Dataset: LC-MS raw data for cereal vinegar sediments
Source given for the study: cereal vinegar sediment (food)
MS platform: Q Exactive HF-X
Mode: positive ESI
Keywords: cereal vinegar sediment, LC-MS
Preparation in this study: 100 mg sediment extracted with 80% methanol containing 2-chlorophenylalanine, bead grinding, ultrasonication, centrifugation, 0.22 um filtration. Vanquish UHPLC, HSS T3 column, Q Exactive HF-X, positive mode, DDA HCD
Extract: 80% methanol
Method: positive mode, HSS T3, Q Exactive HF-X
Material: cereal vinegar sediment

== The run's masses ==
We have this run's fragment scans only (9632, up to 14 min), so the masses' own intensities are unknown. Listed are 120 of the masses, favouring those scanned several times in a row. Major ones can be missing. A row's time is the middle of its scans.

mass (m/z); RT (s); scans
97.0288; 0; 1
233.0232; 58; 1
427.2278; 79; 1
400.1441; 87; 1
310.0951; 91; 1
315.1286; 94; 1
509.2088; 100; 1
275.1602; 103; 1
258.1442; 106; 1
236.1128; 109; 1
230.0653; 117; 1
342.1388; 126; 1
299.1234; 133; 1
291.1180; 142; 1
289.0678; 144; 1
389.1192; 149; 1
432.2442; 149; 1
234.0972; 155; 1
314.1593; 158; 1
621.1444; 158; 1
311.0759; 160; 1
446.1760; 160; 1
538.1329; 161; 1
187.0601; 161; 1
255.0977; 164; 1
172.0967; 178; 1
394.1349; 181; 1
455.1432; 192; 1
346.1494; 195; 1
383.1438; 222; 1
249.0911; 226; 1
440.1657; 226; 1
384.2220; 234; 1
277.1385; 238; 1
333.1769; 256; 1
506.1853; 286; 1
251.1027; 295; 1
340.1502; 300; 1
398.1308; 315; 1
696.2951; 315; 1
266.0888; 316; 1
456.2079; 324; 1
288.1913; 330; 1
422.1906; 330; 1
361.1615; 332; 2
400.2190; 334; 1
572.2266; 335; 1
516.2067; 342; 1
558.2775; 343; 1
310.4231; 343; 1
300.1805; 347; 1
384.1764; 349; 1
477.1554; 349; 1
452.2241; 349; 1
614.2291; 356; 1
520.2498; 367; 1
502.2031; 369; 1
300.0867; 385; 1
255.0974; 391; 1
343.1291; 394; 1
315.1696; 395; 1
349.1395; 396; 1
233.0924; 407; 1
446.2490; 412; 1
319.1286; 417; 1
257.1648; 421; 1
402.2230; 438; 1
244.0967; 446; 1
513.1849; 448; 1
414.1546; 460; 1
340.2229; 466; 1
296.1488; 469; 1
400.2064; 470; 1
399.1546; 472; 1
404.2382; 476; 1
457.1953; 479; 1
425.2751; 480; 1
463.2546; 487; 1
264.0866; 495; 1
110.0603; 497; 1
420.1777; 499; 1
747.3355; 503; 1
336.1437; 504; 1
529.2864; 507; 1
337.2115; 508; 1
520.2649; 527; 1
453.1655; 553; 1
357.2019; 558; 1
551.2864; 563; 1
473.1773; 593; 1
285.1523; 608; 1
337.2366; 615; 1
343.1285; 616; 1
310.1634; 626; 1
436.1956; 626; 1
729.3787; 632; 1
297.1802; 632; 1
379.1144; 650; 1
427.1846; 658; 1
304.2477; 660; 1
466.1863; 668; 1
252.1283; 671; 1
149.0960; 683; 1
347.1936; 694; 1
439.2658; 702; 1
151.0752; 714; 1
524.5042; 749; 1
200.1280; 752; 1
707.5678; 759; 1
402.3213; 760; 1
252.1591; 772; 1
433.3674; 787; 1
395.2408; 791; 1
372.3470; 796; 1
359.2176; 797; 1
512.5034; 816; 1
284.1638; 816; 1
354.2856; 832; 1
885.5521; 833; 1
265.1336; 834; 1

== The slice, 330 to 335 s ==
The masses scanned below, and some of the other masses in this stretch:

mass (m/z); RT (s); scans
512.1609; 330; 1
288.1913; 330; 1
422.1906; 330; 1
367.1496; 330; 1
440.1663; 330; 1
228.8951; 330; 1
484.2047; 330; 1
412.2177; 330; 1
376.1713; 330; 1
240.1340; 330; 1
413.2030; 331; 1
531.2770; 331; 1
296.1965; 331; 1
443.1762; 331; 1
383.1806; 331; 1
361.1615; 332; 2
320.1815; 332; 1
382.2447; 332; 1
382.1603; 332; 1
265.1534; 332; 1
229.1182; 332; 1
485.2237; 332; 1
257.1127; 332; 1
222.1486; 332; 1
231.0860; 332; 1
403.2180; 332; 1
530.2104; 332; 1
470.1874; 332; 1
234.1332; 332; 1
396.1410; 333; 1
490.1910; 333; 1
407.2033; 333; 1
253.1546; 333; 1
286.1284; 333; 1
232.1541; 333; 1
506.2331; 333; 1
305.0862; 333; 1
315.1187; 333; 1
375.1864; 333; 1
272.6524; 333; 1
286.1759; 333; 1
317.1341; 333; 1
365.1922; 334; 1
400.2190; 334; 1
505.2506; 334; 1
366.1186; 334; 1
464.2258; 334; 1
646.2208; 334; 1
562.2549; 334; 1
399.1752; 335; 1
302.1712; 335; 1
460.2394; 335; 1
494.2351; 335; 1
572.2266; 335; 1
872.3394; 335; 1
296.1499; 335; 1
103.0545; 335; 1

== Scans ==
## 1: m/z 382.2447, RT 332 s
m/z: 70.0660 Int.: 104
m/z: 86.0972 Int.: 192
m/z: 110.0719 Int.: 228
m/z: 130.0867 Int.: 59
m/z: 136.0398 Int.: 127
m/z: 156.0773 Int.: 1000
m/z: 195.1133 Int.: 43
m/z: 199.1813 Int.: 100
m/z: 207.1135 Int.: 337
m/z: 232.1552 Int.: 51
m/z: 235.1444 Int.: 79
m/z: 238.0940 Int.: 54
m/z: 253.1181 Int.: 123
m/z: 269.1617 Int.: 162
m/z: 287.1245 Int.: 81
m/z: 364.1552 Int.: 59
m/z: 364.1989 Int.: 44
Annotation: Tentatively CCC(C)C(NC(=O)C(Cc1cnc[nH]1)NC(=O)C(N)CC(C)C)C(=O)O or a related isomer (C18H31N5O4, [M+H]+). Estimated probability 0.50. Class: Polypeptides.
Peak assignments:
70.0660 C4H8N+
86.0972 C5H12N+
110.0719 C5H8N3+
130.0867 C6H12NO2+
136.0398 C7H6NO2+
156.0773 C6H10N3O2+
195.1133 C10H15N2O2+
199.1813 C11H23N2O+
207.1135 C11H15N2O2+
232.1552 C11H22NO4+
235.1444 C13H19N2O2+
238.0940 C9H12N5O3+
253.1181 C10H15N5O3+•
269.1617 C12H21N4O3+

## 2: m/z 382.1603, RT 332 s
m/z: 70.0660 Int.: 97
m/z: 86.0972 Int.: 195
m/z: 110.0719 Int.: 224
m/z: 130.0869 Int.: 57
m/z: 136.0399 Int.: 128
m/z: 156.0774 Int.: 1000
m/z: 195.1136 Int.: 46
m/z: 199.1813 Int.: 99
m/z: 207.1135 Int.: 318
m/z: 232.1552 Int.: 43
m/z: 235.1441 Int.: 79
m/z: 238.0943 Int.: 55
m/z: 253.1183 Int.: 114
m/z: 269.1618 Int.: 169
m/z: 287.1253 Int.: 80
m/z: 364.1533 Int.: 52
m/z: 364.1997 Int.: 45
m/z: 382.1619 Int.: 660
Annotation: Precursor loses C5H7NO3 to 253.1183. Fragments with one fitting formula: 156.0774 C6H10N3O2+, 130.0869 C6H12NO2+, 110.0719 C5H8N3+, 86.0972 C5H12N+, 70.0660 C4H8N+. Commonly read as 110.0719 (histidine immonium), 86.0972 (leucine or isoleucine immonium), though other structures fit. Formula: undetermined. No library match.

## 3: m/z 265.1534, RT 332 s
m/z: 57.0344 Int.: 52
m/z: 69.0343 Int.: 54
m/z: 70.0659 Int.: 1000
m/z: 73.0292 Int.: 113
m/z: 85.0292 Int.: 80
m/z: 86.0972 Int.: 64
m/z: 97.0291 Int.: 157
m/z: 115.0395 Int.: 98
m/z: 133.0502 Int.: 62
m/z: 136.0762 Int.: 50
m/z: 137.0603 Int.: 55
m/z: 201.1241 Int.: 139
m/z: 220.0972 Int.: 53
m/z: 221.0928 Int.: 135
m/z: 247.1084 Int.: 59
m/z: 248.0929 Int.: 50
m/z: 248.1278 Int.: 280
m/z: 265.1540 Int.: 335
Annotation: Precursor loses NH3 to 248.1278. Fragments with one fitting formula: 136.0762 C8H10NO+, 115.0395 C5H7O3+, 97.0291 C5H5O2+, 86.0972 C5H12N+, 85.0292 C4H5O2+, 73.0292 C3H5O2+, 70.0659 C4H8N+, 69.0343 C4H5O+. Commonly read as 70.0659 (proline immonium), though other structures fit. Formula: undetermined. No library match.

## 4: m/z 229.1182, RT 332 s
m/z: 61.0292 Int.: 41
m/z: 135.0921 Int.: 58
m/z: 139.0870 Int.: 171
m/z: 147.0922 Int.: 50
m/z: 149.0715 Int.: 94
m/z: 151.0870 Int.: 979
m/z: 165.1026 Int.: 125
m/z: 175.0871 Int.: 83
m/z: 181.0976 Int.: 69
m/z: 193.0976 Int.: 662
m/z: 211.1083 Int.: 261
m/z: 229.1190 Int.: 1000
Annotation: Composition C10H17N2O4+; not identified further. Estimated probability 1.00.
Peak assignments:
61.0292 C2H5O2+
135.0921 C8H11N2+
139.0870 C7H11N2O+
147.0922 C9H11N2+
149.0715 C8H9N2O+
151.0870 C8H11N2O+
165.1026 C9H13N2O+
175.0871 C10H11N2O+
181.0976 C9H13N2O2+
193.0976 C10H13N2O2+
211.1083 C10H15N2O3+
229.1190 precursor

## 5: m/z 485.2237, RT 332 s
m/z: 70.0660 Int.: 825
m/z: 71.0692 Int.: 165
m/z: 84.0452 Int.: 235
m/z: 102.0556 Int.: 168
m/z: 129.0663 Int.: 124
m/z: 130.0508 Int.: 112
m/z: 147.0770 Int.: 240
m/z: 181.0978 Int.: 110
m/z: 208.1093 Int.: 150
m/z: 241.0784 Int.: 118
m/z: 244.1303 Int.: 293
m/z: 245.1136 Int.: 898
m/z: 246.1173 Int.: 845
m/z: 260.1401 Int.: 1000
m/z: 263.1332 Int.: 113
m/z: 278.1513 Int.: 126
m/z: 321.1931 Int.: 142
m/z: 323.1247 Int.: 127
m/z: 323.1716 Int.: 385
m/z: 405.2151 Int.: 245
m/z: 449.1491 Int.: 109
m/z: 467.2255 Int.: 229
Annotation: Precursor loses C6H10O5 to 323.1716. Fragments with one fitting formula: 147.0770 C5H11N2O3+, 130.0508 C5H8NO3+, 129.0663 C5H9N2O2+, 102.0556 C4H8NO2+, 84.0452 C4H6NO+, 70.0660 C4H8N+. Commonly read as 84.0452 (glutamate or glutamine fragment), 70.0660 (proline immonium), though other structures fit. Formula: undetermined. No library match.

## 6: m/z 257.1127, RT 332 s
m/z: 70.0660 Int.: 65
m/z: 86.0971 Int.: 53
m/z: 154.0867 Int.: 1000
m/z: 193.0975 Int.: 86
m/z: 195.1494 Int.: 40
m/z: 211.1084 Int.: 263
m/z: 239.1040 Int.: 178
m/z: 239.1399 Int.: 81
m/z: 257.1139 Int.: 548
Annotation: Composition C11H17N2O5+; not identified further. Estimated probability 1.00. Class: Carboxylic acids and derivatives.
Peak assignments:
70.0660 C4H8N+
86.0971 C5H12N+
154.0867 C8H12NO2+
193.0975 C10H13N2O2+
211.1084 C10H15N2O3+
239.1040 C11H15N2O4+
257.1139 precursor

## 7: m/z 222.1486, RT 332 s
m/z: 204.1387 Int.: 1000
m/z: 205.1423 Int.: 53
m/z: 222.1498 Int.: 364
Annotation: Composition C13H20NO2+; not identified further. Estimated probability 0.98.
Peak assignments:
204.1387 C13H18NO+
222.1498 precursor

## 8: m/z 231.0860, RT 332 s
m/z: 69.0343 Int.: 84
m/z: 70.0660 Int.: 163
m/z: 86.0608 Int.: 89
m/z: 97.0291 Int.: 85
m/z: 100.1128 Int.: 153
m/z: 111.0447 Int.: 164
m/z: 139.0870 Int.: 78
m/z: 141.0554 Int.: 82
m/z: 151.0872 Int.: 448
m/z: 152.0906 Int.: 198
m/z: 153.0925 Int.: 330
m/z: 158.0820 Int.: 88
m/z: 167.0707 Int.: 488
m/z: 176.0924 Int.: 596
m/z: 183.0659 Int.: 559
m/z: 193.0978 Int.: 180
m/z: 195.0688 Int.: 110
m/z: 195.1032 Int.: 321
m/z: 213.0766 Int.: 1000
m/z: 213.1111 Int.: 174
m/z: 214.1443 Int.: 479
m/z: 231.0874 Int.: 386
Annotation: Precursor loses H2O to 213.0766, CH2O2 + H2O to 167.0707. Fragments with one fitting formula: 158.0820 C7H12NO3+, 151.0872 C8H11N2O+, 141.0554 C7H9O3+, 139.0870 C7H11N2O+, 111.0447 C6H7O2+, 97.0291 C5H5O2+, 86.0608 C4H8NO+, 70.0660 C4H8N+, 69.0343 C4H5O+. Commonly read as 70.0660 (proline immonium), though other structures fit. Formula: undetermined. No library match.

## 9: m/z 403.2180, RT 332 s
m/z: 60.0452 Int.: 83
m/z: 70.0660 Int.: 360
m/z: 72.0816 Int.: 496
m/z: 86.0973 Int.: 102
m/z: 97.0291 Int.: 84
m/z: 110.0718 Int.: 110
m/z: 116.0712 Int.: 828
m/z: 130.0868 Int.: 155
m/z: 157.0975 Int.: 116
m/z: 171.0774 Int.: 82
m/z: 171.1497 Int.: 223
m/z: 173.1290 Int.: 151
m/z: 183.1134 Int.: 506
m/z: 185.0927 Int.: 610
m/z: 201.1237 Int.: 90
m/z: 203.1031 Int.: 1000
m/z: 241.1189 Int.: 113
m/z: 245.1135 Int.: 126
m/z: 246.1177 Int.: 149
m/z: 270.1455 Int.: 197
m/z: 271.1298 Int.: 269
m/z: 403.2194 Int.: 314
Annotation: Ion C17H31N4O7+, likely [M+H]+ of C17H30N4O7; structure open. Estimated probability 1.00. Class: Polypeptides.
Peak assignments:
60.0452 C2H6NO+
70.0660 C4H8N+
72.0816 C4H10N+
86.0973 C5H12N+
97.0291 C5H5O2+
110.0718 C5H8N3+
116.0712 C5H10NO2+
130.0868 C6H12NO2+
157.0975 C7H13N2O2+
171.0774 C7H11N2O3+
171.1497 C9H19N2O+
173.1290 C8H17N2O2+
183.1134 C9H15N2O2+
185.0927 C8H13N2O3+
201.1237 C9H17N2O3+
203.1031 C8H15N2O4+
241.1189 C11H17N2O4+
245.1135 C10H17N2O5+
270.1455 C12H20N3O4+
271.1298 C12H19N2O5+
403.2194 precursor

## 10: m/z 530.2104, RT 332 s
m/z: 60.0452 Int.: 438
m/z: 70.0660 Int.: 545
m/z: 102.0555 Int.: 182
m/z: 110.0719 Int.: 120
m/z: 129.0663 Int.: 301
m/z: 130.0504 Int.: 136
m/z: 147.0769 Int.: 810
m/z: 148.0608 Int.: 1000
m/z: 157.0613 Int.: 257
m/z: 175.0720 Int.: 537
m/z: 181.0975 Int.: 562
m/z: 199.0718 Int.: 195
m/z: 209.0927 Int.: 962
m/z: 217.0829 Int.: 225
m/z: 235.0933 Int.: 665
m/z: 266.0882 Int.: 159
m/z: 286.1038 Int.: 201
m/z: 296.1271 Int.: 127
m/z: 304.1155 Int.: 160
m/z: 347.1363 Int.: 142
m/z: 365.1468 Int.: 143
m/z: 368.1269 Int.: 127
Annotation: Ion C21H32N5O11+, likely [M+H]+ of C21H31N5O11; structure open. Estimated probability 0.96. Class: Polypeptides.
Peak assignments:
60.0452 C2H6NO+
70.0660 C4H8N+
102.0555 C4H8NO2+
110.0719 C5H8N3+
129.0663 C5H9N2O2+
130.0504 C5H8NO3+
147.0769 C5H11N2O3+
148.0608 C5H10NO4+
157.0613 C6H9N2O3+
175.0720 C6H11N2O4+
181.0975 C9H13N2O2+
199.0718 C8H11N2O4+
209.0927 C10H13N2O3+
217.0829 C8H13N2O5+
235.0933 C8H15N2O6+
266.0882 C9H16NO8+
286.1038 C11H16N3O6+
296.1271 C15H20O6+•
304.1155 C11H18N3O7+
368.1269 C19H18N3O5+

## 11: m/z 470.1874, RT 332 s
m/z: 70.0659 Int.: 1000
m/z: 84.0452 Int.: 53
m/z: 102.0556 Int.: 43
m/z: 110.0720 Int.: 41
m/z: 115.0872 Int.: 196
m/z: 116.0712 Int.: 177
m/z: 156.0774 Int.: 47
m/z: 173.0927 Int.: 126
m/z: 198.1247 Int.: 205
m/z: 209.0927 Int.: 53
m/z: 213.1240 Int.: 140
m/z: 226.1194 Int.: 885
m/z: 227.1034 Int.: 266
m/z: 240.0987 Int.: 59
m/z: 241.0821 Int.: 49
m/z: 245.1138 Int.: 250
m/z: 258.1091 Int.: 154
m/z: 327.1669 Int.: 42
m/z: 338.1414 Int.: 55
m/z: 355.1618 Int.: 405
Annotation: Fragments with one fitting formula: 173.0927 C7H13N2O3+, 116.0712 C5H10NO2+, 115.0872 C5H11N2O+, 84.0452 C4H6NO+, 70.0659 C4H8N+. Commonly read as 70.0659 (proline immonium), though other structures fit. Ranked ion formulas (unconfirmed): C19H28N5O9+ 0.10. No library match.

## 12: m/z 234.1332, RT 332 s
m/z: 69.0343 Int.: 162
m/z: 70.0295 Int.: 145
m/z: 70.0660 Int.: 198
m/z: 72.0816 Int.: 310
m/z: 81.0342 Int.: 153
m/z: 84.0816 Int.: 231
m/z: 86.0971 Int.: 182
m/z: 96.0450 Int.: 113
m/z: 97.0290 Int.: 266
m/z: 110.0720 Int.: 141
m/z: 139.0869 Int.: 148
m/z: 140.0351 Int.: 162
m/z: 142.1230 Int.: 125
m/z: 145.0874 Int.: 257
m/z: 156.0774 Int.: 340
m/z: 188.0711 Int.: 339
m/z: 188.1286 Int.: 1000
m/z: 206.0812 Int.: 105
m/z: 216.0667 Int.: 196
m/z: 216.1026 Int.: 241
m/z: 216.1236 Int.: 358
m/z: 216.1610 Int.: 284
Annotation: Ion C10H20NO5+, likely [M+H]+ of C10H19NO5; structure open. Estimated probability 0.96. Class: Carboxylic acids and derivatives.
Peak assignments:
69.0343 C4H5O+
70.0295 C3H4NO+
70.0660 C4H8N+
72.0816 C4H10N+
81.0342 C5H5O+
84.0816 C5H10N+
86.0971 C5H12N+
96.0450 C5H6NO+
97.0290 C5H5O2+
142.1230 C8H16NO+
145.0874 C7H13O3+
188.1286 C9H18NO3+
216.1236 C10H18NO4+

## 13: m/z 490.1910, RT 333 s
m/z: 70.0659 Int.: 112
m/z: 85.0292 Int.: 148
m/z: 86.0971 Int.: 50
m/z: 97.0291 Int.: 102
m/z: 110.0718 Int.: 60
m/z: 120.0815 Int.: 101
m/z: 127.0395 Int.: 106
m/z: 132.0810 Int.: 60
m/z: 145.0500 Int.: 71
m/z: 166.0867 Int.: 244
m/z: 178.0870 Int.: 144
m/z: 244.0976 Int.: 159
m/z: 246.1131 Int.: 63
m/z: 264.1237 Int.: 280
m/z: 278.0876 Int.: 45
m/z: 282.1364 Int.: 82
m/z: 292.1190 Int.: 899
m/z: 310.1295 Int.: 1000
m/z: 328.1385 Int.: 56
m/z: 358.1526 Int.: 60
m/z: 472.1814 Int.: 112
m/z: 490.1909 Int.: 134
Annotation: Ion C21H32NO12+, likely [M+H]+ of C21H31NO12; structure open. Estimated probability 0.97.
Peak assignments:
70.0659 C4H8N+
85.0292 C4H5O2+
86.0971 C5H12N+
97.0291 C5H5O2+
120.0815 C8H10N+
127.0395 C6H7O3+
132.0810 C9H10N+
145.0500 C6H9O4+
166.0867 C9H12NO2+
178.0870 C10H12NO2+
244.0976 C14H14NO3+
246.1131 C14H16NO3+
264.1237 C14H18NO4+
278.0876 C10H16NO8+
292.1190 C15H18NO5+
310.1295 C15H20NO6+
490.1909 precursor
Possible structures for C21H31NO12 [M+H]+ (probability):
O=C(O)C(Cc1ccccc1)NCC1(O)OCC(O)C(OC2OC(CO)C(O)C(O)C2O)C1O, p=0.19
O=C(O)C(Cc1ccccc1)NCC1(O)OC(CO)C(OC2OC(CO)C(O)C(O)C2O)C1O (in silico), p=0.05
not listed, p=0.76

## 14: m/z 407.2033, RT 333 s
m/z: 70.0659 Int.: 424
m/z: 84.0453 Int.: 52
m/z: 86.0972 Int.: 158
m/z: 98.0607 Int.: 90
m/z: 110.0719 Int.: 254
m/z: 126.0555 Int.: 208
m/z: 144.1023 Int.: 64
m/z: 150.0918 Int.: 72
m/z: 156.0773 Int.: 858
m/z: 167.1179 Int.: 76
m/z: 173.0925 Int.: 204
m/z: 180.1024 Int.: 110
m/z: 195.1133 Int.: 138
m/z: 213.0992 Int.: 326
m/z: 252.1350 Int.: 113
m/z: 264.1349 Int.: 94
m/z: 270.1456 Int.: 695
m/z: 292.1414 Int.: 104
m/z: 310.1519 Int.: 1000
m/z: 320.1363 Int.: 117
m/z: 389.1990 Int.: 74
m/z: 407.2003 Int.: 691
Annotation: Fragments with one fitting formula: 173.0925 C7H13N2O3+, 156.0773 C6H10N3O2+, 150.0918 C9H12NO+, 144.1023 C7H14NO2+, 126.0555 C6H8NO2+, 110.0719 C5H8N3+, 98.0607 C5H8NO+, 86.0972 C5H12N+, 84.0453 C4H6NO+, 70.0659 C4H8N+. Commonly read as 110.0719 (histidine immonium), 86.0972 (leucine or isoleucine immonium), 70.0659 (proline immonium), though other structures fit. Ranked ion formulas (unconfirmed): C18H27N6O5+ 0.23. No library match.

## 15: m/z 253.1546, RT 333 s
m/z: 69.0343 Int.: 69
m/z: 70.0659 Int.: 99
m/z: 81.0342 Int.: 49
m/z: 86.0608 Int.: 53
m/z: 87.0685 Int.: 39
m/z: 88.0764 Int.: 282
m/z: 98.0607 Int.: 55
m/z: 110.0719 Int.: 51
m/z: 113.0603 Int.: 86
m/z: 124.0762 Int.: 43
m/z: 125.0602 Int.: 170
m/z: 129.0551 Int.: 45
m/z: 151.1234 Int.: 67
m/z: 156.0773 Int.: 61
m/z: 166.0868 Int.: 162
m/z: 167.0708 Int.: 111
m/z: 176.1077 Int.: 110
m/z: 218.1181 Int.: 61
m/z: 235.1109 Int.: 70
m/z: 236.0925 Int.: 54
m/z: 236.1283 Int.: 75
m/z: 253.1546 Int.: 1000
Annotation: Composition C13H21N2O3+; not identified further. A better scan would help confirm this. Estimated probability 0.92.
Peak assignments:
69.0343 C4H5O+
70.0659 C4H8N+
81.0342 C5H5O+
86.0608 C4H8NO+
88.0764 C4H10NO+
98.0607 C5H8NO+
113.0603 C6H9O2+
124.0762 C7H10NO+
125.0602 C7H9O2+
129.0551 C6H9O3+
151.1234 C9H15N2+
166.0868 C9H12NO2+
167.0708 C9H11O3+
176.1077 C11H14NO+
218.1181 C13H16NO2+
236.1283 C13H18NO3+
253.1546 precursor

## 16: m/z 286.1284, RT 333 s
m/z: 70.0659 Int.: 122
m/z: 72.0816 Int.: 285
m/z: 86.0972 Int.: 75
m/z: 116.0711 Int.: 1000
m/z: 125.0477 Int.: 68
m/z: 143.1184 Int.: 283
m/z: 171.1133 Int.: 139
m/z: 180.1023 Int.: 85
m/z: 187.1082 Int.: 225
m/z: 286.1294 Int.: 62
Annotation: Composition C13H20NO6+; not identified further. This ion alone may not settle the call. Estimated probability 0.96.
Peak assignments:
70.0659 C4H8N+
72.0816 C4H10N+
86.0972 C5H12N+
116.0711 C5H10NO2+
180.1023 C10H14NO2+
286.1294 precursor

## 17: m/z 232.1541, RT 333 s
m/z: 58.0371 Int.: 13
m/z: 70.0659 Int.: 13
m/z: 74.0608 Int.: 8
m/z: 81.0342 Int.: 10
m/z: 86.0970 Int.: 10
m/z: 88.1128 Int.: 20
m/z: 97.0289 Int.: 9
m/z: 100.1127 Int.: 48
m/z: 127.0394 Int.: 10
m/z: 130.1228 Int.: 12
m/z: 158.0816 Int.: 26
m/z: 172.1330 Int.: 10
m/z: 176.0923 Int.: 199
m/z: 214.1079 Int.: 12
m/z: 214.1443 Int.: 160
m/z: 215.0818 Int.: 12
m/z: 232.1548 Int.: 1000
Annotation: Composition C11H22NO4+; not identified further. Estimated probability 0.99.
Peak assignments:
70.0659 C4H8N+
74.0608 C3H8NO+
81.0342 C5H5O+
86.0970 C5H12N+
88.1128 C5H14N+
97.0289 C5H5O2+
100.1127 C6H14N+
127.0394 C6H7O3+
130.1228 C7H16NO+
158.0816 C7H12NO3+
176.0923 C7H14NO4+
214.1443 C11H20NO3+
232.1548 precursor

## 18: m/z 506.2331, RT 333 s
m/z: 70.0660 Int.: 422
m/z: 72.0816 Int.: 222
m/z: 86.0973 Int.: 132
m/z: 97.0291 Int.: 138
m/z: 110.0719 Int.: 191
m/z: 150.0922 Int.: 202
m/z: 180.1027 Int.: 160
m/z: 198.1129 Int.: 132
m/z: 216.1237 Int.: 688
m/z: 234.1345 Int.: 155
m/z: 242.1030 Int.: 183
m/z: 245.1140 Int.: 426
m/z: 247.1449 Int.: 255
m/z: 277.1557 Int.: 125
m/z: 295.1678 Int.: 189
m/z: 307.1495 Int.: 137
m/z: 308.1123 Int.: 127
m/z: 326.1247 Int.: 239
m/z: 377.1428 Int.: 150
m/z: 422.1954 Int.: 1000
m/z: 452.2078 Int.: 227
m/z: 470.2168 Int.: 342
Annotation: Fragments with one fitting formula: 150.0922 C9H12NO+, 110.0719 C5H8N3+, 97.0291 C5H5O2+, 86.0973 C5H12N+, 72.0816 C4H10N+, 70.0660 C4H8N+. Commonly read as 110.0719 (histidine immonium), 70.0660 (proline immonium), though other structures fit. Formula: undetermined. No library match.

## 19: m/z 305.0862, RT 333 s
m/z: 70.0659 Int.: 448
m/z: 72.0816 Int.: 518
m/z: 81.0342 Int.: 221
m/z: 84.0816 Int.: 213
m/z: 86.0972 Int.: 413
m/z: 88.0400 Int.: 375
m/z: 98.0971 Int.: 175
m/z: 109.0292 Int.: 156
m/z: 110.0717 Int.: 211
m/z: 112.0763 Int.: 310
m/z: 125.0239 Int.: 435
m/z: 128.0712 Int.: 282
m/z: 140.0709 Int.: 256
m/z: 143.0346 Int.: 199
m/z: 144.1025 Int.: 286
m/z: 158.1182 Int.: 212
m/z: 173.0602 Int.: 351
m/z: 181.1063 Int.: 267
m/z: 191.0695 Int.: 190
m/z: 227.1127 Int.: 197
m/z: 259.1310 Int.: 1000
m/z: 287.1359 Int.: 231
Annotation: Precursor loses C6H10O5 to 143.0346, C6H12O6 to 125.0239. Fragments with one fitting formula: 143.0346 C6H7O4+, 140.0709 C7H10NO2+, 128.0712 C6H10NO2+, 125.0239 C6H5O3+, 112.0763 C6H10NO+, 110.0717 C5H8N3+, 109.0292 C6H5O2+, 98.0971 C6H12N+, 88.0400 C3H6NO2+, 86.0972 C5H12N+, 84.0816 C5H10N+, 81.0342 C5H5O+, 72.0816 C4H10N+, 70.0659 C4H8N+. Commonly read as 110.0717 (histidine immonium), 86.0972 (leucine or isoleucine immonium), 84.0816 (lysine or pipecolate immonium), though other structures fit. Formula: undetermined. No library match.

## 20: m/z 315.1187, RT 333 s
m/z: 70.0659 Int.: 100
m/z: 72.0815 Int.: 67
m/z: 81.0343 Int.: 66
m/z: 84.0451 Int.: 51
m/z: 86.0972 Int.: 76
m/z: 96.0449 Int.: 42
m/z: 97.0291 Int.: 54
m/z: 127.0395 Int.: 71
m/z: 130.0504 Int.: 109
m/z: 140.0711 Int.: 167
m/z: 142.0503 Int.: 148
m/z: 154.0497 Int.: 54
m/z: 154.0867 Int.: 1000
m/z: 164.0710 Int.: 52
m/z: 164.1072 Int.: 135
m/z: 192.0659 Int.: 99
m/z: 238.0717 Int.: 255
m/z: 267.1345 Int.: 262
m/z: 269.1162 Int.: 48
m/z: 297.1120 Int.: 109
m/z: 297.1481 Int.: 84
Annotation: Ion C13H19N2O7+, likely [M+H]+ of C13H18N2O7; structure open. Estimated probability 0.84.
Peak assignments:
70.0659 C4H8N+
72.0815 C4H10N+
81.0343 C5H5O+
84.0451 C4H6NO+
86.0972 C5H12N+
96.0449 C5H6NO+
97.0291 C5H5O2+
127.0395 C6H7O3+
130.0504 C5H8NO3+
140.0711 C7H10NO2+
142.0503 C6H8NO3+
154.0497 C7H8NO3+
154.0867 C8H12NO2+
164.0710 C9H10NO2+
164.1072 C10H14NO+
192.0659 C10H10NO3+
238.0717 C11H12NO5+

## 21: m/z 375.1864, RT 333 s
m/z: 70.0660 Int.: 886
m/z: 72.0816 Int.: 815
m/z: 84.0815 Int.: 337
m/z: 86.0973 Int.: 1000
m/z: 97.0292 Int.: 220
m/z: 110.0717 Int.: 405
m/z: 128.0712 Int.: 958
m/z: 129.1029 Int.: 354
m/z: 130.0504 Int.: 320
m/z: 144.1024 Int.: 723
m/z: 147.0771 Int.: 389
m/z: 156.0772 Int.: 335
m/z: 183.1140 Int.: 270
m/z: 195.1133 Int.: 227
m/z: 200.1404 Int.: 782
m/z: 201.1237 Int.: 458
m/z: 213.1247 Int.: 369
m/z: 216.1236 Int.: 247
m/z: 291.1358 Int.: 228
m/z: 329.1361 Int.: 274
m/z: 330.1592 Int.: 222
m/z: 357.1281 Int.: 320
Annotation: Ranked ion formulas (unconfirmed): C15H27N4O7+ 0.51. The first would be C15H26N4O7 as [M+H]+. Under C15H27N4O7+: fragment formulas: 329.1361 C14H21N2O7+, 216.1236 C10H18NO4+, 213.1247 C10H17N2O3+, 201.1237 C9H17N2O3+, 200.1404 C9H18N3O2+, 195.1133 C10H15N2O2+, 183.1140 C9H15N2O2+, 156.0772 C6H10N3O2+, 147.0771 C5H11N2O3+, 144.1024 C7H14NO2+, 130.0504 C5H8NO3+, 129.1029 C6H13N2O+, 128.0712 C6H10NO2+, 110.0717 C5H8N3+, 97.0292 C5H5O2+, 86.0973 C5H12N+, 84.0815 C5H10N+, 72.0816 C4H10N+, 70.0660 C4H8N+. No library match.

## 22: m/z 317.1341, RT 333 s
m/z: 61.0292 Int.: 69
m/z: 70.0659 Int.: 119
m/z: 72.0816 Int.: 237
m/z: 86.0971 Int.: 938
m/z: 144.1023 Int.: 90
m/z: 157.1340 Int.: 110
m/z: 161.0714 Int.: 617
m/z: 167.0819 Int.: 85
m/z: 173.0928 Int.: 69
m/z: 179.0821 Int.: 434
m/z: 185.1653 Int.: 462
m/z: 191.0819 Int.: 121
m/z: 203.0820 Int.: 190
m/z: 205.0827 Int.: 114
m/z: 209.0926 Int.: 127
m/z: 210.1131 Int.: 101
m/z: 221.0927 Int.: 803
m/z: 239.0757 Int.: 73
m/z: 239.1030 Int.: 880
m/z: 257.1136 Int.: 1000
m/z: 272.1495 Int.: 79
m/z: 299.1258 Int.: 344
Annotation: Ion C13H21N2O7+, likely [M+H]+ of C13H20N2O7; structure open. Estimated probability 0.96.
Peak assignments:
61.0292 C2H5O2+
70.0659 C4H8N+
72.0816 C4H10N+
86.0971 C5H12N+
144.1023 C7H14NO2+
157.1340 C8H17N2O+
161.0714 C9H9N2O+
167.0819 C8H11N2O2+
173.0928 C7H13N2O3+
179.0821 C9H11N2O2+
185.1653 C10H21N2O+
191.0819 C10H11N2O2+
203.0820 C11H11N2O2+
205.0827 C7H13N2O5+
209.0926 C10H13N2O3+
210.1131 C11H16NO3+
221.0927 C11H13N2O3+
239.1030 C11H15N2O4+
257.1136 C11H17N2O5+
299.1258 C13H19N2O6+

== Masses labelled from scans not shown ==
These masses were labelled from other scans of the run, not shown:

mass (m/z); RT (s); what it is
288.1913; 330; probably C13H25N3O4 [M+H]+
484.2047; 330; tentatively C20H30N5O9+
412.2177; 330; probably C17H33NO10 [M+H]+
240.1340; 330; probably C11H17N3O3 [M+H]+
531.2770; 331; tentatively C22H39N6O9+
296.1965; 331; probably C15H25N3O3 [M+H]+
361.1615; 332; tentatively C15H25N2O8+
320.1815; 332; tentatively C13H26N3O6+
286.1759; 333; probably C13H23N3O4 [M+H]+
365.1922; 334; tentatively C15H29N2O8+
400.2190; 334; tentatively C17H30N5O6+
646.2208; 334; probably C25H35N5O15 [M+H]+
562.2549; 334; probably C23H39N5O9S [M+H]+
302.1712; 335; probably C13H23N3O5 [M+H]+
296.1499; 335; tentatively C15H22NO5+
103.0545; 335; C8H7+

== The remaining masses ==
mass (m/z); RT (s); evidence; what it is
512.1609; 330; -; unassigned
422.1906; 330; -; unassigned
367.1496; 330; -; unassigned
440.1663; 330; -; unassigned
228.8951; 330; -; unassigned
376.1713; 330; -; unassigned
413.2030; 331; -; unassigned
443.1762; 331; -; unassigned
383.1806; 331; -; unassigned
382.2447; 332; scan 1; tentatively CCC(C)C(NC(=O)C(Cc1cnc[nH]1)NC(=O)C(N)CC(C)C)C(=O)O or an isomer, C18H31N5O4 [M+H]+
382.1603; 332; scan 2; unassigned
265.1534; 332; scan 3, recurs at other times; unassigned (perhaps background, or a peak's tail)
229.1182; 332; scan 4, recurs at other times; C10H17N2O4+ (perhaps background, or a peak's tail)
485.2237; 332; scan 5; unassigned
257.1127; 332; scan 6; C11H17N2O5+
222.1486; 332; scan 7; C13H20NO2+
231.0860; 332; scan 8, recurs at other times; unassigned (perhaps background, or a peak's tail)
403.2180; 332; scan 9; probably C17H30N4O7 [M+H]+
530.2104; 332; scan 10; probably C21H31N5O11 [M+H]+
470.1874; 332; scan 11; unassigned
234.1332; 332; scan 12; probably C10H19NO5 [M+H]+
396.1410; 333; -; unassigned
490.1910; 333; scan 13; probably C21H31NO12 [M+H]+
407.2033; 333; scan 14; unassigned
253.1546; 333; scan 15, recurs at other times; probably C13H21N2O3+ (perhaps background, or a peak's tail)
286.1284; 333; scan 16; probably C13H20NO6+
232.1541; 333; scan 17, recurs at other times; C11H22NO4+ (perhaps background, or a peak's tail)
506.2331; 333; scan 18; unassigned
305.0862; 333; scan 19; unassigned
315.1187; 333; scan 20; probably C13H18N2O7 [M+H]+
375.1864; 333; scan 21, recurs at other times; unassigned (perhaps background, or a peak's tail)
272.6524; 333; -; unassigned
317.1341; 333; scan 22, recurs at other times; probably C13H20N2O7 [M+H]+ (perhaps background, or a peak's tail)
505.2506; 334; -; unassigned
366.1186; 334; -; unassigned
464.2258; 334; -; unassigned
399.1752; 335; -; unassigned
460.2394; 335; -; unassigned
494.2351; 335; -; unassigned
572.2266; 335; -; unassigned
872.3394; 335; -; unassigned